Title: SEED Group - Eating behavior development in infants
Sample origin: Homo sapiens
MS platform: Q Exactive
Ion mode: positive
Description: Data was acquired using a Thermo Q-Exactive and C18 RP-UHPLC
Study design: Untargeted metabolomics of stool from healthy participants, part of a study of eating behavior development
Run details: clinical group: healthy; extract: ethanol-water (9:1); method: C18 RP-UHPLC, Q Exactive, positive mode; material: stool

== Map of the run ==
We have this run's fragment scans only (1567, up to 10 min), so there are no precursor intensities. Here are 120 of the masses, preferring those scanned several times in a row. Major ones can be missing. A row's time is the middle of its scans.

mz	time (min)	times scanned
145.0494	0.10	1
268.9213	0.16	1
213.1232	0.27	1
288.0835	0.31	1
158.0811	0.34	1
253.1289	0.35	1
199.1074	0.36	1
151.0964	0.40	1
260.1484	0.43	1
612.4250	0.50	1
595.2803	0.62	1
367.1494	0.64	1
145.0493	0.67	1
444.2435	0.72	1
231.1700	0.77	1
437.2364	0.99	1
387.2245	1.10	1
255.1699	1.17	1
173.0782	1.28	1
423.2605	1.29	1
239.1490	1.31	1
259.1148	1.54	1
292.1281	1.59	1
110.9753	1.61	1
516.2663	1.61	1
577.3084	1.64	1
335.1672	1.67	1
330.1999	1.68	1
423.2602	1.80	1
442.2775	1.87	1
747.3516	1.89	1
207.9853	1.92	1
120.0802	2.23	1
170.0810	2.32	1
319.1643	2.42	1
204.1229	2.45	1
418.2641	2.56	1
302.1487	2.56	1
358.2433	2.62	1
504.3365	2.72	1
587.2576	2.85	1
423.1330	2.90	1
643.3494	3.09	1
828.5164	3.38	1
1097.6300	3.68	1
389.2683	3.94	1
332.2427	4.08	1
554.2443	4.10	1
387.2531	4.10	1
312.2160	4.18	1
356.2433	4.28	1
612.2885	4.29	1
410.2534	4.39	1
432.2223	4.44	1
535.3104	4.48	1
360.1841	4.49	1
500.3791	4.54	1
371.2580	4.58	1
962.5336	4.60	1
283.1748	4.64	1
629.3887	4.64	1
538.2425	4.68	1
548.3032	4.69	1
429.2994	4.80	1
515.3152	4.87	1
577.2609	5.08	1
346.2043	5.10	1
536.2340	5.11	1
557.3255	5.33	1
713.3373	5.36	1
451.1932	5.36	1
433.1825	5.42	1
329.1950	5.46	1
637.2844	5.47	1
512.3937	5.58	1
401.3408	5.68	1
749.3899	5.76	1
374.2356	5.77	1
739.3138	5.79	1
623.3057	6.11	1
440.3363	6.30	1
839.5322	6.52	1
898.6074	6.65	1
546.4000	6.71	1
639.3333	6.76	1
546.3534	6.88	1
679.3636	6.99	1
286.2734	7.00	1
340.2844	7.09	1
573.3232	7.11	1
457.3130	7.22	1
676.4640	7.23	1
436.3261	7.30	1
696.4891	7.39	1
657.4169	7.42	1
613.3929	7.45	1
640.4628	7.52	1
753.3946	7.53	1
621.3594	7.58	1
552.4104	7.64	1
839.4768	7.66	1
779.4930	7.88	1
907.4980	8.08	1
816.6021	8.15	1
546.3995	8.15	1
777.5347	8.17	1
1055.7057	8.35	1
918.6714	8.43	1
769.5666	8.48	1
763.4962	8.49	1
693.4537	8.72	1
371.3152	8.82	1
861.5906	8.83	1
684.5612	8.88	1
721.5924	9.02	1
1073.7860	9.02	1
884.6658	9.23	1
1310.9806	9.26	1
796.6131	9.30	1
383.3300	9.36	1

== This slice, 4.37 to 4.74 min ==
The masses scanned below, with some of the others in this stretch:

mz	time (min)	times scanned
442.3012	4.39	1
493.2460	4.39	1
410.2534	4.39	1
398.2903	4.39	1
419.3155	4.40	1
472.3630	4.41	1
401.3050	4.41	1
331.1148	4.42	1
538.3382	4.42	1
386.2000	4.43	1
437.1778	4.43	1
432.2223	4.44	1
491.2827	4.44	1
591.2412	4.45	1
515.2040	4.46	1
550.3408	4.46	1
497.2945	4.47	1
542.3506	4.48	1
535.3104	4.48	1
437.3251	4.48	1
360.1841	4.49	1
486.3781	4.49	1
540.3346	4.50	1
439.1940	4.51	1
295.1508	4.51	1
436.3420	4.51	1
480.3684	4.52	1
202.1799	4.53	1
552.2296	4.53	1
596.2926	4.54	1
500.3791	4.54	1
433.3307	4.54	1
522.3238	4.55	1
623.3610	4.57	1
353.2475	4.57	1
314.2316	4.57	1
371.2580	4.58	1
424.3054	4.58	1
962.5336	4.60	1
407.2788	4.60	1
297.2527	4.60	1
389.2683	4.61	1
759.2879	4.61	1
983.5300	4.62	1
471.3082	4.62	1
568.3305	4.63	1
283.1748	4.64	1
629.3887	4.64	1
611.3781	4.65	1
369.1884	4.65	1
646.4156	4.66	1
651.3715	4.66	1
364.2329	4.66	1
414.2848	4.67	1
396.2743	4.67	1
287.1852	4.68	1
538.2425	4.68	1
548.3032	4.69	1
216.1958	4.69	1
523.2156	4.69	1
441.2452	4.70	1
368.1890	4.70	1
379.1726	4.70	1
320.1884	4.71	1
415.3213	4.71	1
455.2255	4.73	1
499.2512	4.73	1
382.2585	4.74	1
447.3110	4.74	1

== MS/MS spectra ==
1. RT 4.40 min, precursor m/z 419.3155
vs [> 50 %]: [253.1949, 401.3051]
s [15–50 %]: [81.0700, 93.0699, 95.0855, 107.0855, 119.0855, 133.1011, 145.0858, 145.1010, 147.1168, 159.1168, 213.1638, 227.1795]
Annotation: Level 3: related to the [M+H-2H2O]+ ion of a known compound, CC(CCC(O)CCO)C1CCC2C3C(O)CC4CC(O)CCC4(C)C3CC(O)C12C, with +O (+15.9949 Da). Ion formula C26H43O4+. The link is tentative.
Annotated peaks:
95.0855: C7H11+
107.0855: C8H11+
119.0855: C9H11+
145.1010: C11H13+
147.1168: C11H15+
159.1168: C12H15+
213.1638: C16H21+
227.1795: C17H23+
401.3051: C26H41O3+ (loss of H2O)

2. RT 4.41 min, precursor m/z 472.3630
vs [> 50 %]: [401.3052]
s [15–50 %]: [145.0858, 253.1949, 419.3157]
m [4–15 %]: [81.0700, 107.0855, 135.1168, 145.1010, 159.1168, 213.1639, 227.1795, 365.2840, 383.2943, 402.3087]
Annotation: Ion C26H50NO6+, likely [M+NH4]+ of C26H46O6; structure open.
Ranked candidates for C26H46O6 [M+NH4]+:
27-Norcholestanehexol, CC(CCC(O)C(O)CO)C1CCC2C3C(O)CC4CC(O)CCC4(C)C3CC(O)C12C, p=0.44
none of these, p=0.56
Annotated peaks:
81.0700: C6H9+
107.0855: C8H11+
135.1168: C10H15+
145.0858: C7H13O3+
145.1010: C11H13+
159.1168: C12H15+
213.1639: C16H21+
227.1795: C17H23+
253.1949: C19H25+
383.2943: C26H39O2+
401.3052: C26H41O3+
419.3157: C26H43O4+ (loss of 2 H2O + NH3)

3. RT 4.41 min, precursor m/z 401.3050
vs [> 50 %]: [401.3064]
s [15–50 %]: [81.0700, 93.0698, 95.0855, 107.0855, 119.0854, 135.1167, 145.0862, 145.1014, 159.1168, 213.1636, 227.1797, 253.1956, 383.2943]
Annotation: Level 3: related to the [M+H]+ ion of 9-acetyl-17-hydroxy-10,14-dimethyl-20-oxahexacyclo[11.9.0.0<2,10>.0<4,9>.0<14, 19>.0<19,21>]docosane, CC(=O)C12CCCCC1CC1C3CC4OC45CC(O)CCC5(C)C3CCC12C, with +CH2 (+14.0157 Da). Ion C26H41O3+, neutral C26H40O3. Treat the relationship as a lead only.
Annotated peaks:
81.0700: C6H9+
93.0698: C7H9+
95.0855: C7H11+
107.0855: C8H11+
119.0854: C9H11+
135.1167: C10H15+
145.1014: C11H13+
159.1168: C12H15+
213.1636: C16H21+
227.1797: C17H23+
383.2943: C26H39O2+ (loss of H2O)
401.3064: C26H41O3+ (precursor)

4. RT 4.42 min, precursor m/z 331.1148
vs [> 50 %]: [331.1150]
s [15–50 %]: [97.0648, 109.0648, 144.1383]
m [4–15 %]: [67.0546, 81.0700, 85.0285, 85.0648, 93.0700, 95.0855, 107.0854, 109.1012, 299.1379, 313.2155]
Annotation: Ion formula probably C16H20NaO6+. This scan alone may not settle the call.
Annotated peaks:
67.0546: C5H7+
81.0700: C6H9+
85.0285: C4H5O2+
85.0648: C5H9O+
93.0700: C7H9+
95.0855: C7H11+
97.0648: C6H9O+
107.0854: C8H11+
109.0648: C7H9O+
109.1012: C8H13+
331.1150: C16H20NaO6+ (precursor)

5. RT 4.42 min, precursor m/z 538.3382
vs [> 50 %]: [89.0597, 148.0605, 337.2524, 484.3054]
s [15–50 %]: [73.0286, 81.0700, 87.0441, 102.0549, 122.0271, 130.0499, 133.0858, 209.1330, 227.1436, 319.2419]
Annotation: [M+H]+ of C29H47NO8. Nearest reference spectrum Glu-CA, CC(CCC(=O)NC(CCC(=O)O)C(=O)O)C1CCC2C3C(O)CC4CC(O)CCC4(C)C3CC(O)C12C; the fit is partial, so an isomer is as likely. The spectrum does not separate it from Glu-aMCA (CC(CCC(=O)NC(CCC(=O)O)C(=O)O)C1CCC2C3C(O)C(O)C4CC(O)CCC4(C)C3CCC12C).
Annotated peaks:
81.0700: C6H9+
102.0549: C4H8NO2+
130.0499: C5H8NO3+
148.0605: C5H10NO4+
209.1330: C16H17+
227.1436: C16H19O+
484.3054: C29H42NO5+ (loss of 3 H2O)

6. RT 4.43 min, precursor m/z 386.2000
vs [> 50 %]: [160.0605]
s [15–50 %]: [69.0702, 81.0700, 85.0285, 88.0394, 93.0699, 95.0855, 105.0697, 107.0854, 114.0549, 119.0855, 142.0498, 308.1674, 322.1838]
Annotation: Ion formula probably C19H32NO5S+.
Annotated peaks:
69.0702: C5H9+
81.0700: C6H9+
85.0285: C4H5O2+
88.0394: C3H6NO2+
93.0699: C7H9+
95.0855: C7H11+
105.0697: C8H9+
107.0854: C8H11+
114.0549: C5H8NO2+
119.0855: C9H11+
142.0498: C6H8NO3+
160.0605: C6H10NO4+
308.1674: C17H26NO2S+ (loss of C2H6O3)
322.1838: C18H28NO2S+ (loss of CH2O2 + H2O)

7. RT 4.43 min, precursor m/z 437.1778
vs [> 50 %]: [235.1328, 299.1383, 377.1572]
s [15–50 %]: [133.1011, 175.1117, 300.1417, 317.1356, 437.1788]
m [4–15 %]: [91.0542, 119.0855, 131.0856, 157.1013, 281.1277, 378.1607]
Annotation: Ion C20H30NaO9+, likely [M+Na]+ of C20H30O9; structure open.
Annotated peaks:
91.0542: C7H7+
119.0855: C9H11+
131.0856: C10H11+
157.1013: C12H13+
175.1117: C12H15O+
235.1328: C14H19O3+
317.1356: C16H22NaO5+
377.1572: C18H26NaO7+ (loss of C2H4O2)
437.1788: C20H30NaO9+ (precursor)

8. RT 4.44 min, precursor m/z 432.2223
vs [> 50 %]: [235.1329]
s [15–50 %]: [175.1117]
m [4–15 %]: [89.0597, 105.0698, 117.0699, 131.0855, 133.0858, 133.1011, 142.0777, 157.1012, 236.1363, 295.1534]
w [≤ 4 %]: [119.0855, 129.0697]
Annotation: Appears at about the same time as scan 7, and the two masses fit one molecule, C20H30O9, as [M+Na]+ there and [M+NH4]+ here. That would make the ion C20H34NO9+.
Annotated peaks:
89.0597: C4H9O2+
105.0698: C8H9+
117.0699: C9H9+
131.0855: C10H11+
157.1012: C12H13+
175.1117: C12H15O+
235.1329: C14H19O3+
295.1534: C16H23O5+

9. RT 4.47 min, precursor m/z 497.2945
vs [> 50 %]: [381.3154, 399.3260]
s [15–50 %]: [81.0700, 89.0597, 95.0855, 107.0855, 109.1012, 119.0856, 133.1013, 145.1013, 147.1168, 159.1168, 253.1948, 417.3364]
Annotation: Composition C27H45O6S+; not identified further.
Annotated peaks:
81.0700: C6H9+
95.0855: C7H11+
107.0855: C8H11+
109.1012: C8H13+
119.0856: C9H11+
145.1013: C11H13+
147.1168: C11H15+
159.1168: C12H15+
253.1948: C19H25+
399.3260: C27H43O2+ (loss of H2O4S)
417.3364: C27H45O3+ (loss of SO3)

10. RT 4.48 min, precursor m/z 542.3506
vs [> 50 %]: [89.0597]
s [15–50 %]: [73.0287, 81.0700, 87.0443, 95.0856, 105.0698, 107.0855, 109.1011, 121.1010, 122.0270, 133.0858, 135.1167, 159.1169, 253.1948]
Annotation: Ion C29H52NO6S+, likely [M+H]+ of C29H51NO6S; structure open.
Annotated peaks:
73.0287: C3H5O2+
81.0700: C6H9+
87.0443: C4H7O2+
95.0856: C7H11+
105.0698: C8H9+
107.0855: C8H11+
109.1011: C8H13+
121.1010: C9H13+
122.0270: C3H8NO2S+
135.1167: C10H15+
159.1169: C12H15+
253.1948: C19H25+

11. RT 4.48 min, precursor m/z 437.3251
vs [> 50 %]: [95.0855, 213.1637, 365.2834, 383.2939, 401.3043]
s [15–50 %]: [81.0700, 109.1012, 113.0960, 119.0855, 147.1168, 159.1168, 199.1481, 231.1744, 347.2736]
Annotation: Ion C26H45O5+, likely [M+H]+ of C26H44O5; structure open.
Annotated peaks:
81.0700: C6H9+
95.0855: C7H11+
109.1012: C8H13+
113.0960: C7H13O+
119.0855: C9H11+
147.1168: C11H15+
159.1168: C12H15+
199.1481: C15H19+
213.1637: C16H21+
231.1744: C16H23O+
347.2736: C26H35+
365.2834: C26H37O+
383.2939: C26H39O2+ (loss of 3 H2O)
401.3043: C26H41O3+ (loss of 2 H2O)

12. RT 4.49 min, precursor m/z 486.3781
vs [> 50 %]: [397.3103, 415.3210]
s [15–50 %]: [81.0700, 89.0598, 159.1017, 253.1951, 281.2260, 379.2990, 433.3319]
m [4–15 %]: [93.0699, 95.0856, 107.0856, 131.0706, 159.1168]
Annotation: Ion C27H52NO6+, likely [M+NH4]+ of C27H48O6; structure open.
Annotated peaks:
81.0700: C6H9+
93.0699: C7H9+
95.0856: C7H11+
107.0856: C8H11+
131.0706: C6H11O3+
159.1017: C8H15O3+
159.1168: C12H15+
253.1951: C19H25+
397.3103: C27H41O2+
415.3210: C27H43O3+
433.3319: C27H45O4+ (loss of 2 H2O + NH3)

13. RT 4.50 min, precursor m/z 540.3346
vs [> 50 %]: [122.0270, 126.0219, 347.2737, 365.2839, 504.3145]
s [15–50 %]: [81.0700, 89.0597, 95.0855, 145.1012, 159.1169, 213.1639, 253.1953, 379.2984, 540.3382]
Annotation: Ion formula probably C29H50NO6S+.
Annotated peaks:
81.0700: C6H9+
95.0855: C7H11+
122.0270: C3H8NO2S+
126.0219: C2H8NO3S+
145.1012: C11H13+
159.1169: C12H15+
213.1639: C16H21+
253.1953: C19H25+
347.2737: C26H35+
365.2839: C26H37O+
379.2984: C27H39O+
504.3145: C29H46NO4S+ (loss of 2 H2O)
540.3382: C29H50NO6S+ (precursor)

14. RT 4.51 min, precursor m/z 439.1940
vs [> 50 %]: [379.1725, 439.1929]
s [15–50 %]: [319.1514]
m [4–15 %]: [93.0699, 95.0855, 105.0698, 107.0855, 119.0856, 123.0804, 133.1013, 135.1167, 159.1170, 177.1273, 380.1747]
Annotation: Ion C20H32NaO9+, likely [M+Na]+ of C20H32O9; structure open.
Annotated peaks:
93.0699: C7H9+
95.0855: C7H11+
105.0698: C8H9+
107.0855: C8H11+
119.0856: C9H11+
123.0804: C8H11O+
135.1167: C10H15+
159.1170: C12H15+
177.1273: C12H17O+
319.1514: C16H24NaO5+
379.1725: C18H28NaO7+ (loss of C2H4O2)
439.1929: C20H32NaO9+ (precursor)

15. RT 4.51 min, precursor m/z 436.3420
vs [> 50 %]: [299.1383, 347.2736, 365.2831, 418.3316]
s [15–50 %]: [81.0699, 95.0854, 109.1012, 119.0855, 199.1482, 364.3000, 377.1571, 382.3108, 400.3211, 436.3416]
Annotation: Ion C26H46NO4+, likely [M+H]+ of C26H45NO4; structure open. Likely class: Steroids and steroid derivatives.
Annotated peaks:
81.0699: C6H9+
95.0854: C7H11+
109.1012: C8H13+
119.0855: C9H11+
199.1482: C15H19+
347.2736: C26H35+
364.3000: C26H38N+
365.2831: C26H37O+
382.3108: C26H40NO+ (loss of 3 H2O)
400.3211: C26H42NO2+ (loss of 2 H2O)
418.3316: C26H44NO3+ (loss of H2O)
436.3416: C26H46NO4+ (precursor)

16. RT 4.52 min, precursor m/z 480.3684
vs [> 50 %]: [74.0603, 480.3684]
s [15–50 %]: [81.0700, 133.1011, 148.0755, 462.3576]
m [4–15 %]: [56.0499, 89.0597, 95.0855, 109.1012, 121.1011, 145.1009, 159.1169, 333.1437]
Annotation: Ion C28H50NO5+, likely [M+H]+ of C28H49NO5; structure open.
Annotated peaks:
56.0499: C3H6N+
74.0603: C3H8NO+
81.0700: C6H9+
95.0855: C7H11+
109.1012: C8H13+
121.1011: C9H13+
145.1009: C11H13+
148.0755: C9H10NO+
159.1169: C12H15+
462.3576: C28H48NO4+ (loss of H2O)
480.3684: C28H50NO5+ (precursor)

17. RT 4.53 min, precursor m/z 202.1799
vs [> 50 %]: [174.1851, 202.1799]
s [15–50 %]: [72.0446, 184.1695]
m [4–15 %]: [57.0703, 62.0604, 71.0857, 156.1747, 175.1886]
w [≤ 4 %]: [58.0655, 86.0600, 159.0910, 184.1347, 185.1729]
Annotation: Ion C11H24NO2+, likely [M+H]+ of C11H23NO2; structure open.
Ranked candidates for C11H23NO2 [M+H]+:
CCCCCCCCN(C=O)CCO (in silico), p=0.19
none of these, p=0.81
Annotated peaks:
57.0703: C4H9+
62.0604: C2H8NO+
71.0857: C5H11+
72.0446: C3H6NO+
156.1747: C10H22N+ (loss of CH2O2)
174.1851: C10H24NO+ (loss of CO)
184.1695: C11H22NO+ (loss of H2O)
202.1799: C11H24NO2+ (precursor)

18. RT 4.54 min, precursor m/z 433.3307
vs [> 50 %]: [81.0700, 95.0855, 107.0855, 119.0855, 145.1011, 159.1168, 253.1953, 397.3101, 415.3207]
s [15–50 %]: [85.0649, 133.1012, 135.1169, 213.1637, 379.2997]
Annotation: Appears at about the same time as scan 12, and together they fit one molecule, C27H48O6, as [M+NH4]+ there and [M+H-2H2O]+ here. That would make the ion C27H45O4+.
Annotated peaks:
81.0700: C6H9+
85.0649: C5H9O+
95.0855: C7H11+
107.0855: C8H11+
119.0855: C9H11+
135.1169: C10H15+
145.1011: C11H13+
159.1168: C12H15+
213.1637: C16H21+
379.2997: C27H39O+ (loss of 3 H2O)
397.3101: C27H41O2+ (loss of 2 H2O)
415.3207: C27H43O3+ (loss of H2O)

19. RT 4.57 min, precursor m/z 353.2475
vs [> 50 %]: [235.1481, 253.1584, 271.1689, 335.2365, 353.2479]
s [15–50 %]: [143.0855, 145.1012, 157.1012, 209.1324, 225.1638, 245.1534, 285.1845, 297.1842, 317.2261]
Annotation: Composition C24H33O2+; not identified further.
Annotated peaks:
143.0855: C11H11+
145.1012: C11H13+
157.1012: C12H13+
209.1324: C16H17+
225.1638: C17H21+
235.1481: C18H19+
245.1534: C16H21O2+
253.1584: C18H21O+
271.1689: C18H23O2+ (loss of C6H10)
285.1845: C19H25O2+ (loss of C5H8)
297.1842: C20H25O2+ (loss of C4H8)
317.2261: C24H29+ (loss of 2 H2O)
335.2365: C24H31O+ (loss of H2O)
353.2479: C24H33O2+ (precursor)

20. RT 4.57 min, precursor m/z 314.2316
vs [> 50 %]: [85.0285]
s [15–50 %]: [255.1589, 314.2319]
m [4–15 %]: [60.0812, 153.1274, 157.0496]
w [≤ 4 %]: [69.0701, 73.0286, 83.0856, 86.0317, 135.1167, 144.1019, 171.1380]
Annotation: CAR 10:1, C17H32NO4, [M]+ (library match). The chain is known only by its carbons and double bonds.
Annotated peaks:
60.0812: C3H10N+
85.0285: C4H5O2+
135.1167: C10H15+
153.1274: C10H17O+
255.1589: C14H23O4+ (loss of C3H9N)
314.2319: C17H32NO4+ (precursor)

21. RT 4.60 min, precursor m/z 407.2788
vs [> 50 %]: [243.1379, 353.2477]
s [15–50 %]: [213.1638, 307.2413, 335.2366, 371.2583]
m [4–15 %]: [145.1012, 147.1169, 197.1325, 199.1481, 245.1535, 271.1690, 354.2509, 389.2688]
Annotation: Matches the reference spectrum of 3-alpha-7-beta-12-keto. Formula C24H38O5, ion [M+H]+, structure CC(CCC(=O)O)C1CCC2C3C(O)CC4CC(O)CCC4(C)C3CC(=O)C12C.
Annotated peaks:
145.1012: C11H13+
147.1169: C11H15+
197.1325: C15H17+
199.1481: C15H19+
213.1638: C16H21+
245.1535: C16H21O2+
307.2413: C23H31+
335.2366: C24H31O+
353.2477: C24H33O2+ (loss of 3 H2O)
371.2583: C24H35O3+ (loss of 2 H2O)
389.2688: C24H37O4+ (loss of H2O)

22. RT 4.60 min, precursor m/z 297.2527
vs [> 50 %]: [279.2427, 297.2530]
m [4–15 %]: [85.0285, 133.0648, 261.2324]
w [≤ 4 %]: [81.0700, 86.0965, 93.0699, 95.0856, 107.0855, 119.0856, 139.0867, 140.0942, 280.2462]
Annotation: Ion formula probably C17H33N2O2+.
Annotated peaks:
81.0700: C6H9+
85.0285: C4H5O2+
86.0965: C5H12N+
93.0699: C7H9+
95.0856: C7H11+
107.0855: C8H11+
119.0856: C9H11+
133.0648: C9H9O+
139.0867: C7H11N2O+
261.2324: C17H29N2+ (loss of 2 H2O)
279.2427: C17H31N2O+ (loss of H2O)
297.2530: C17H33N2O2+ (precursor)

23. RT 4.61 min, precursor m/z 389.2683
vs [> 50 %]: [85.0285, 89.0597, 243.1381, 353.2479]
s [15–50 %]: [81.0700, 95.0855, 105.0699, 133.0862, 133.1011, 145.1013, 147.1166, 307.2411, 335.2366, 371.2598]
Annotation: Comes out with scan 21, and the two masses fit one molecule, C24H38O5, as [M+H]+ there and [M+H-H2O]+ here. The ion is then C24H37O4+.
Annotated peaks:
81.0700: C6H9+
85.0285: C4H5O2+
95.0855: C7H11+
105.0699: C8H9+
145.1013: C11H13+
147.1166: C11H15+
243.1381: C16H19O2+
307.2411: C23H31+
335.2366: C24H31O+ (loss of 3 H2O)
353.2479: C24H33O2+ (loss of 2 H2O)

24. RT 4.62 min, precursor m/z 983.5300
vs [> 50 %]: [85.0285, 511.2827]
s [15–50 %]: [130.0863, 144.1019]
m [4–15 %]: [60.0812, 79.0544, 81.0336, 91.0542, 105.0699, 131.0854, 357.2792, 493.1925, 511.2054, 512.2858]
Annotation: By mass alone: 144.1019 C7H14NO2+, 131.0854 C10H11+, 130.0863 C6H12NO2+, 105.0699 C8H9+, 91.0542 C7H7+, 85.0285 C4H5O2+, 81.0336 C5H5O+, 79.0544 C6H7+, 60.0812 C3H10N+.

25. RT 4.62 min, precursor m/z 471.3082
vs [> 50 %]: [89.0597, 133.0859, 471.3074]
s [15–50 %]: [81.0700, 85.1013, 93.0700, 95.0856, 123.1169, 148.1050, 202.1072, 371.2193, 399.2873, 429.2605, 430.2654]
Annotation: Composition C27H44NaO5+; not identified further. Another ion of the same compound would help confirm this.
Annotated peaks:
81.0700: C6H9+
85.1013: C6H13+
93.0700: C7H9+
95.0856: C7H11+
123.1169: C9H15+
371.2193: C21H32NaO4+
429.2605: C24H38NaO5+ (loss of C3H6)
471.3074: C27H44NaO5+ (precursor)

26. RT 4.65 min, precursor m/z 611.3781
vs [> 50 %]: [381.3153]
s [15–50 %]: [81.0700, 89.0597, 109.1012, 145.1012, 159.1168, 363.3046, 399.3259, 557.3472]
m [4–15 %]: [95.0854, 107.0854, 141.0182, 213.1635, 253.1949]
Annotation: Composition C33H55O10+; not identified further.
Annotated peaks:
81.0700: C6H9+
89.0597: C4H9O2+
95.0854: C7H11+
107.0854: C8H11+
109.1012: C8H13+
141.0182: C6H5O4+
145.1012: C11H13+
159.1168: C12H15+
213.1635: C16H21+
253.1949: C19H25+
381.3153: C27H41O+
399.3259: C27H43O2+
557.3472: C33H49O7+ (loss of 3 H2O)

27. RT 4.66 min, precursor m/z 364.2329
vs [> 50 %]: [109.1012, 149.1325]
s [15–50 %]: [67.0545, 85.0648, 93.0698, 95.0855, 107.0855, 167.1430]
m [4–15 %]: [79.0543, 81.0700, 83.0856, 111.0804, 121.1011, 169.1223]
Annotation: Ion C17H34NO7+, likely [M+NH4]+ of C17H30O7; structure open.
Annotated peaks:
67.0545: C5H7+
79.0543: C6H7+
81.0700: C6H9+
83.0856: C6H11+
85.0648: C5H9O+
93.0698: C7H9+
95.0855: C7H11+
107.0855: C8H11+
109.1012: C8H13+
111.0804: C7H11O+
121.1011: C9H13+
149.1325: C11H17+
167.1430: C11H19O+
169.1223: C10H17O2+

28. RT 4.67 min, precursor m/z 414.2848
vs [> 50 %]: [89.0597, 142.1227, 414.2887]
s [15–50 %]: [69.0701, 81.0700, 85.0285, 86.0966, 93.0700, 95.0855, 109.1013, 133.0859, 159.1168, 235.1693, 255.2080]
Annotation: Level 3: CAR 15:2;O2 | C22H39NO6 | [M+H]+.
Annotated peaks:
69.0701: C5H9+
81.0700: C6H9+
85.0285: C4H5O2+
86.0966: C5H12N+
93.0700: C7H9+
95.0855: C7H11+
109.1013: C8H13+
142.1227: C8H16NO+
159.1168: C12H15+
235.1693: C15H23O2+
414.2887: C22H40NO6+ (precursor)

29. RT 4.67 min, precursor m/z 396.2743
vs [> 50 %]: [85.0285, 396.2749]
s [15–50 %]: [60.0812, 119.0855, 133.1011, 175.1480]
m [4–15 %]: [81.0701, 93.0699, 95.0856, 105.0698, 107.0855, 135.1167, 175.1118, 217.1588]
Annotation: Elutes with scan 28, and together they fit one molecule, C22H39NO6, as [M+H]+ there and [M+H-H2O]+ here. Going by this scan only: acylcarnitine; CAR 15:3;O; C22H37NO5; [M+H]+.
Annotated peaks:
60.0812: C3H10N+
81.0701: C6H9+
85.0285: C4H5O2+
93.0699: C7H9+
95.0856: C7H11+
105.0698: C8H9+
107.0855: C8H11+
119.0855: C9H11+
135.1167: C10H15+
175.1118: C12H15O+
175.1480: C13H19+
217.1588: C15H21O+
396.2749: C22H38NO5+ (precursor)

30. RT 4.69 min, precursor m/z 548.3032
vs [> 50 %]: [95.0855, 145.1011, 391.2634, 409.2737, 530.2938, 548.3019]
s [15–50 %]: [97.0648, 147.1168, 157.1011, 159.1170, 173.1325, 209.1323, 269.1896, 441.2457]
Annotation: Composition C30H46NO6S+; not identified further.
Annotated peaks:
95.0855: C7H11+
97.0648: C6H9O+
145.1011: C11H13+
147.1168: C11H15+
157.1011: C12H13+
159.1170: C12H15+
173.1325: C13H17+
209.1323: C16H17+
269.1896: C19H25O+
391.2634: C27H35O2+
409.2737: C27H37O3+
441.2457: C27H37O3S+
530.2938: C30H44NO5S+ (loss of H2O)
548.3019: C30H46NO6S+ (precursor)

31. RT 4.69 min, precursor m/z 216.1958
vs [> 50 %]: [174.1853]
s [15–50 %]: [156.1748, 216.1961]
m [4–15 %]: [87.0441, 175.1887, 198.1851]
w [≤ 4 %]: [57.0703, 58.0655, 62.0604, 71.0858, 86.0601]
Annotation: Composition C12H26NO2+; not identified further.
Annotated peaks:
87.0441: C4H7O2+
156.1748: C10H22N+ (loss of C2H4O2)
174.1853: C10H24NO+ (loss of C2H2O)
198.1851: C12H24NO+ (loss of H2O)
216.1961: C12H26NO2+ (precursor)

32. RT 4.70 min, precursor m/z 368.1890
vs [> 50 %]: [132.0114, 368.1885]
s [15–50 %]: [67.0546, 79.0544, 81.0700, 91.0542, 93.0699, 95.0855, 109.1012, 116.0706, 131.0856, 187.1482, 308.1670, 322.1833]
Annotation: Ion C19H30NO4S+, likely [M+H]+ of C19H29NO4S; structure open.
Annotated peaks:
67.0546: C5H7+
79.0544: C6H7+
81.0700: C6H9+
91.0542: C7H7+
93.0699: C7H9+
95.0855: C7H11+
109.1012: C8H13+
116.0706: C5H10NO2+
131.0856: C10H11+
132.0114: C4H6NO2S+
187.1482: C14H19+
308.1670: C17H26NO2S+ (loss of C2H4O2)
322.1833: C18H28NO2S+ (loss of CH2O2)
368.1885: C19H30NO4S+ (precursor)

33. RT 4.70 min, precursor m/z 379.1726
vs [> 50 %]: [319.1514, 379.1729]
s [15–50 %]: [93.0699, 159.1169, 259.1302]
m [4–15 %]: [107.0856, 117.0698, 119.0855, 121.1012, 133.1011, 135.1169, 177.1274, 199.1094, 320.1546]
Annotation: Ion C18H28NaO7+, likely [M+Na]+ of C18H28O7; structure open.
Annotated peaks:
93.0699: C7H9+
107.0856: C8H11+
117.0698: C9H9+
119.0855: C9H11+
121.1012: C9H13+
135.1169: C10H15+
159.1169: C12H15+
177.1274: C12H17O+
199.1094: C12H16NaO+
259.1302: C14H20NaO3+
319.1514: C16H24NaO5+ (loss of C2H4O2)
379.1729: C18H28NaO7+ (precursor)

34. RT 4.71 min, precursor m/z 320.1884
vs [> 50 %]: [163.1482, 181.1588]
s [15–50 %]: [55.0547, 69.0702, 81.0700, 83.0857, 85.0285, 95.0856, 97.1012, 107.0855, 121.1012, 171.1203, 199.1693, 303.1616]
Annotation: Composition C15H30NO4S+; not identified further. Likely class: Carboxylic acids and derivatives.
Annotated peaks:
55.0547: C4H7+
69.0702: C5H9+
81.0700: C6H9+
83.0857: C6H11+
85.0285: C4H5O2+
95.0856: C7H11+
97.1012: C7H13+
107.0855: C8H11+
121.1012: C9H13+
163.1482: C12H19+
171.1203: C10H19S+
181.1588: C12H21O+
199.1693: C12H23O2+
303.1616: C15H27O4S+ (loss of NH3)

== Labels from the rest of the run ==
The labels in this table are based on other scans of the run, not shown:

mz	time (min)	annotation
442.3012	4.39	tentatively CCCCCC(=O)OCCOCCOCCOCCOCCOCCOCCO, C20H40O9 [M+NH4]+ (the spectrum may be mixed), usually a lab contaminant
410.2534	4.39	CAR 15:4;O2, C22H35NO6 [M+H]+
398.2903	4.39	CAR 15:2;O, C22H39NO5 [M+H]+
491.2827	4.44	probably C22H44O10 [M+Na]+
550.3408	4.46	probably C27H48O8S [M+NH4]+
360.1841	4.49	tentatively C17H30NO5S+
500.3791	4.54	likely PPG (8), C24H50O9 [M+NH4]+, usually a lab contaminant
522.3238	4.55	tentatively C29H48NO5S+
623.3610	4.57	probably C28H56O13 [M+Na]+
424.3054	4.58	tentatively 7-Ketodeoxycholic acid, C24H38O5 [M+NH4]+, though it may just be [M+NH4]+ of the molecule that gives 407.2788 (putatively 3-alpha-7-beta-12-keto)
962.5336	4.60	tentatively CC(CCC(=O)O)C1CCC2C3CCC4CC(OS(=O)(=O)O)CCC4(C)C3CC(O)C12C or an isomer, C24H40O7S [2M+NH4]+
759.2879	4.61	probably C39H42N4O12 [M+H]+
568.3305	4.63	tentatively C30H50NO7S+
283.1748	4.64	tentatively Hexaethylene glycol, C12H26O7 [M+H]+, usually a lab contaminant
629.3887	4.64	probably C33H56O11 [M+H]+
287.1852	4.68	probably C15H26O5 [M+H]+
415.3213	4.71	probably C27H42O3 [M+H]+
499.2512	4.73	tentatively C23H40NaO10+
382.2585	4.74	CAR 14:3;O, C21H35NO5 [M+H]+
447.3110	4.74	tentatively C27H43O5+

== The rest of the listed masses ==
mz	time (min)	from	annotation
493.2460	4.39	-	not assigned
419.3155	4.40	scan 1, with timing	probably [M+H-H2O]+ of the molecule that gives 437.3251 (C26H44O5)
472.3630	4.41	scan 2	probably C26H46O6 [M+NH4]+
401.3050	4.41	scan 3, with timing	probably [M+H-2H2O]+ of the molecule that gives 437.3251 (C26H44O5)
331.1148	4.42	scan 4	tentatively C16H20NaO6+
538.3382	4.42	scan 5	tentatively Glu-CA or an isomer, C29H47NO8 [M+H]+
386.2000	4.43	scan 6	tentatively C19H32NO5S+
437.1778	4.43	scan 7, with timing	probably [M+Na]+ of the molecule that gives 432.2223 (C20H30O9)
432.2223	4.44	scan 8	probably C20H30O9 [M+NH4]+
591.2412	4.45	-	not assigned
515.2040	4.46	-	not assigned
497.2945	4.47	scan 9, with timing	probably [M+H-2H2O]+ of the molecule that gives 550.3408 (C27H48O8S)
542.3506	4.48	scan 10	probably C29H51NO6S [M+H]+
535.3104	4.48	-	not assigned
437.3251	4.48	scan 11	probably C26H44O5 [M+H]+
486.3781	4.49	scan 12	probably C27H48O6 [M+NH4]+
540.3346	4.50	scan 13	tentatively C29H50NO6S+
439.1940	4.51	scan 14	probably C20H32O9 [M+Na]+
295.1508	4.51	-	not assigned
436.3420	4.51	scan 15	probably C26H45NO4 [M+H]+
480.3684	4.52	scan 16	probably C28H49NO5 [M+H]+
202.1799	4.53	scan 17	probably C11H23NO2 [M+H]+
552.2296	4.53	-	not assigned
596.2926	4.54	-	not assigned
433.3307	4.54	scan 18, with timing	probably [M+H-2H2O]+ of the molecule that gives 486.3781 (C27H48O6)
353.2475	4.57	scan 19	C24H33O2+
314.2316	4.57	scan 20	putatively CAR 10:1, C17H32NO4 [M]+
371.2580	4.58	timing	probably [M+H-2H2O]+ of the molecule that gives 407.2788 (putatively 3-alpha-7-beta-12-keto)
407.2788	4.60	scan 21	putatively 3-alpha-7-beta-12-keto, C24H38O5 [M+H]+
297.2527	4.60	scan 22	tentatively C17H33N2O2+
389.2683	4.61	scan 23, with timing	probably [M+H-H2O]+ of the molecule that gives 407.2788 (putatively 3-alpha-7-beta-12-keto)
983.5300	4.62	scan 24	not assigned
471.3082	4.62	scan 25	probably C27H44NaO5+
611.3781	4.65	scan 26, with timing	probably [M+H-H2O]+ of the molecule that gives 629.3887 (C33H56O11)
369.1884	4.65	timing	probably [M+Na]+ of the molecule that gives 364.2329 (C17H30O7)
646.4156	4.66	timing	probably [M+NH4]+ of the molecule that gives 629.3887 (C33H56O11)
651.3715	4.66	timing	probably [M+Na]+ of the molecule that gives 629.3887 (C33H56O11)
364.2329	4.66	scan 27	probably C17H30O7 [M+NH4]+
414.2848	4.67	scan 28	CAR 15:2;O2, C22H39NO6 [M+H]+
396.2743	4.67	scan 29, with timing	CAR 15:3;O, C22H37NO5 [M+H]+, though it may just be [M+H-H2O]+ of the molecule that gives 414.2848 (CAR 15:2;O2)
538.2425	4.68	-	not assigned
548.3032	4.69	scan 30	C30H46NO6S+
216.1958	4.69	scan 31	C12H26NO2+
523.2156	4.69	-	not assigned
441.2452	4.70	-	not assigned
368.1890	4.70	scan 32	probably C19H29NO4S [M+H]+
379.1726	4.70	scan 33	probably C18H28O7 [M+Na]+
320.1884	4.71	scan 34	C15H30NO4S+
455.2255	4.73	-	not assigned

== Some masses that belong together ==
- At 4.44 min, 2 masses probably come from one molecule, C20H30O9: 432.2223 [M+NH4]+ and 437.1778 [M+Na]+.
- At 4.46 min, 2 masses probably come from one molecule, C27H48O8S: 550.3408 [M+NH4]+ and 497.2945 [M+H-2H2O]+.
- At 4.48 min, 3 masses probably come from one molecule, C26H44O5: 437.3251 [M+H]+, 419.3155 [M+H-H2O]+ and 401.3050 [M+H-2H2O]+.
- At 4.49 min, 2 masses probably come from one molecule, C27H48O6: 486.3781 [M+NH4]+ and 433.3307 [M+H-2H2O]+.
- At 4.60 min, 3 masses probably come from one molecule, putatively 3-alpha-7-beta-12-keto (C24H38O5): 407.2788 [M+H]+, 389.2683 [M+H-H2O]+ and 371.2580 [M+H-2H2O]+.
- At 4.64 min, 4 masses probably come from one molecule, C33H56O11: 629.3887 [M+H]+, 651.3715 [M+Na]+, 646.4156 [M+NH4]+ and 611.3781 [M+H-H2O]+.
- At 4.66 min, 2 masses probably come from one molecule, C17H30O7: 364.2329 [M+NH4]+ and 369.1884 [M+Na]+.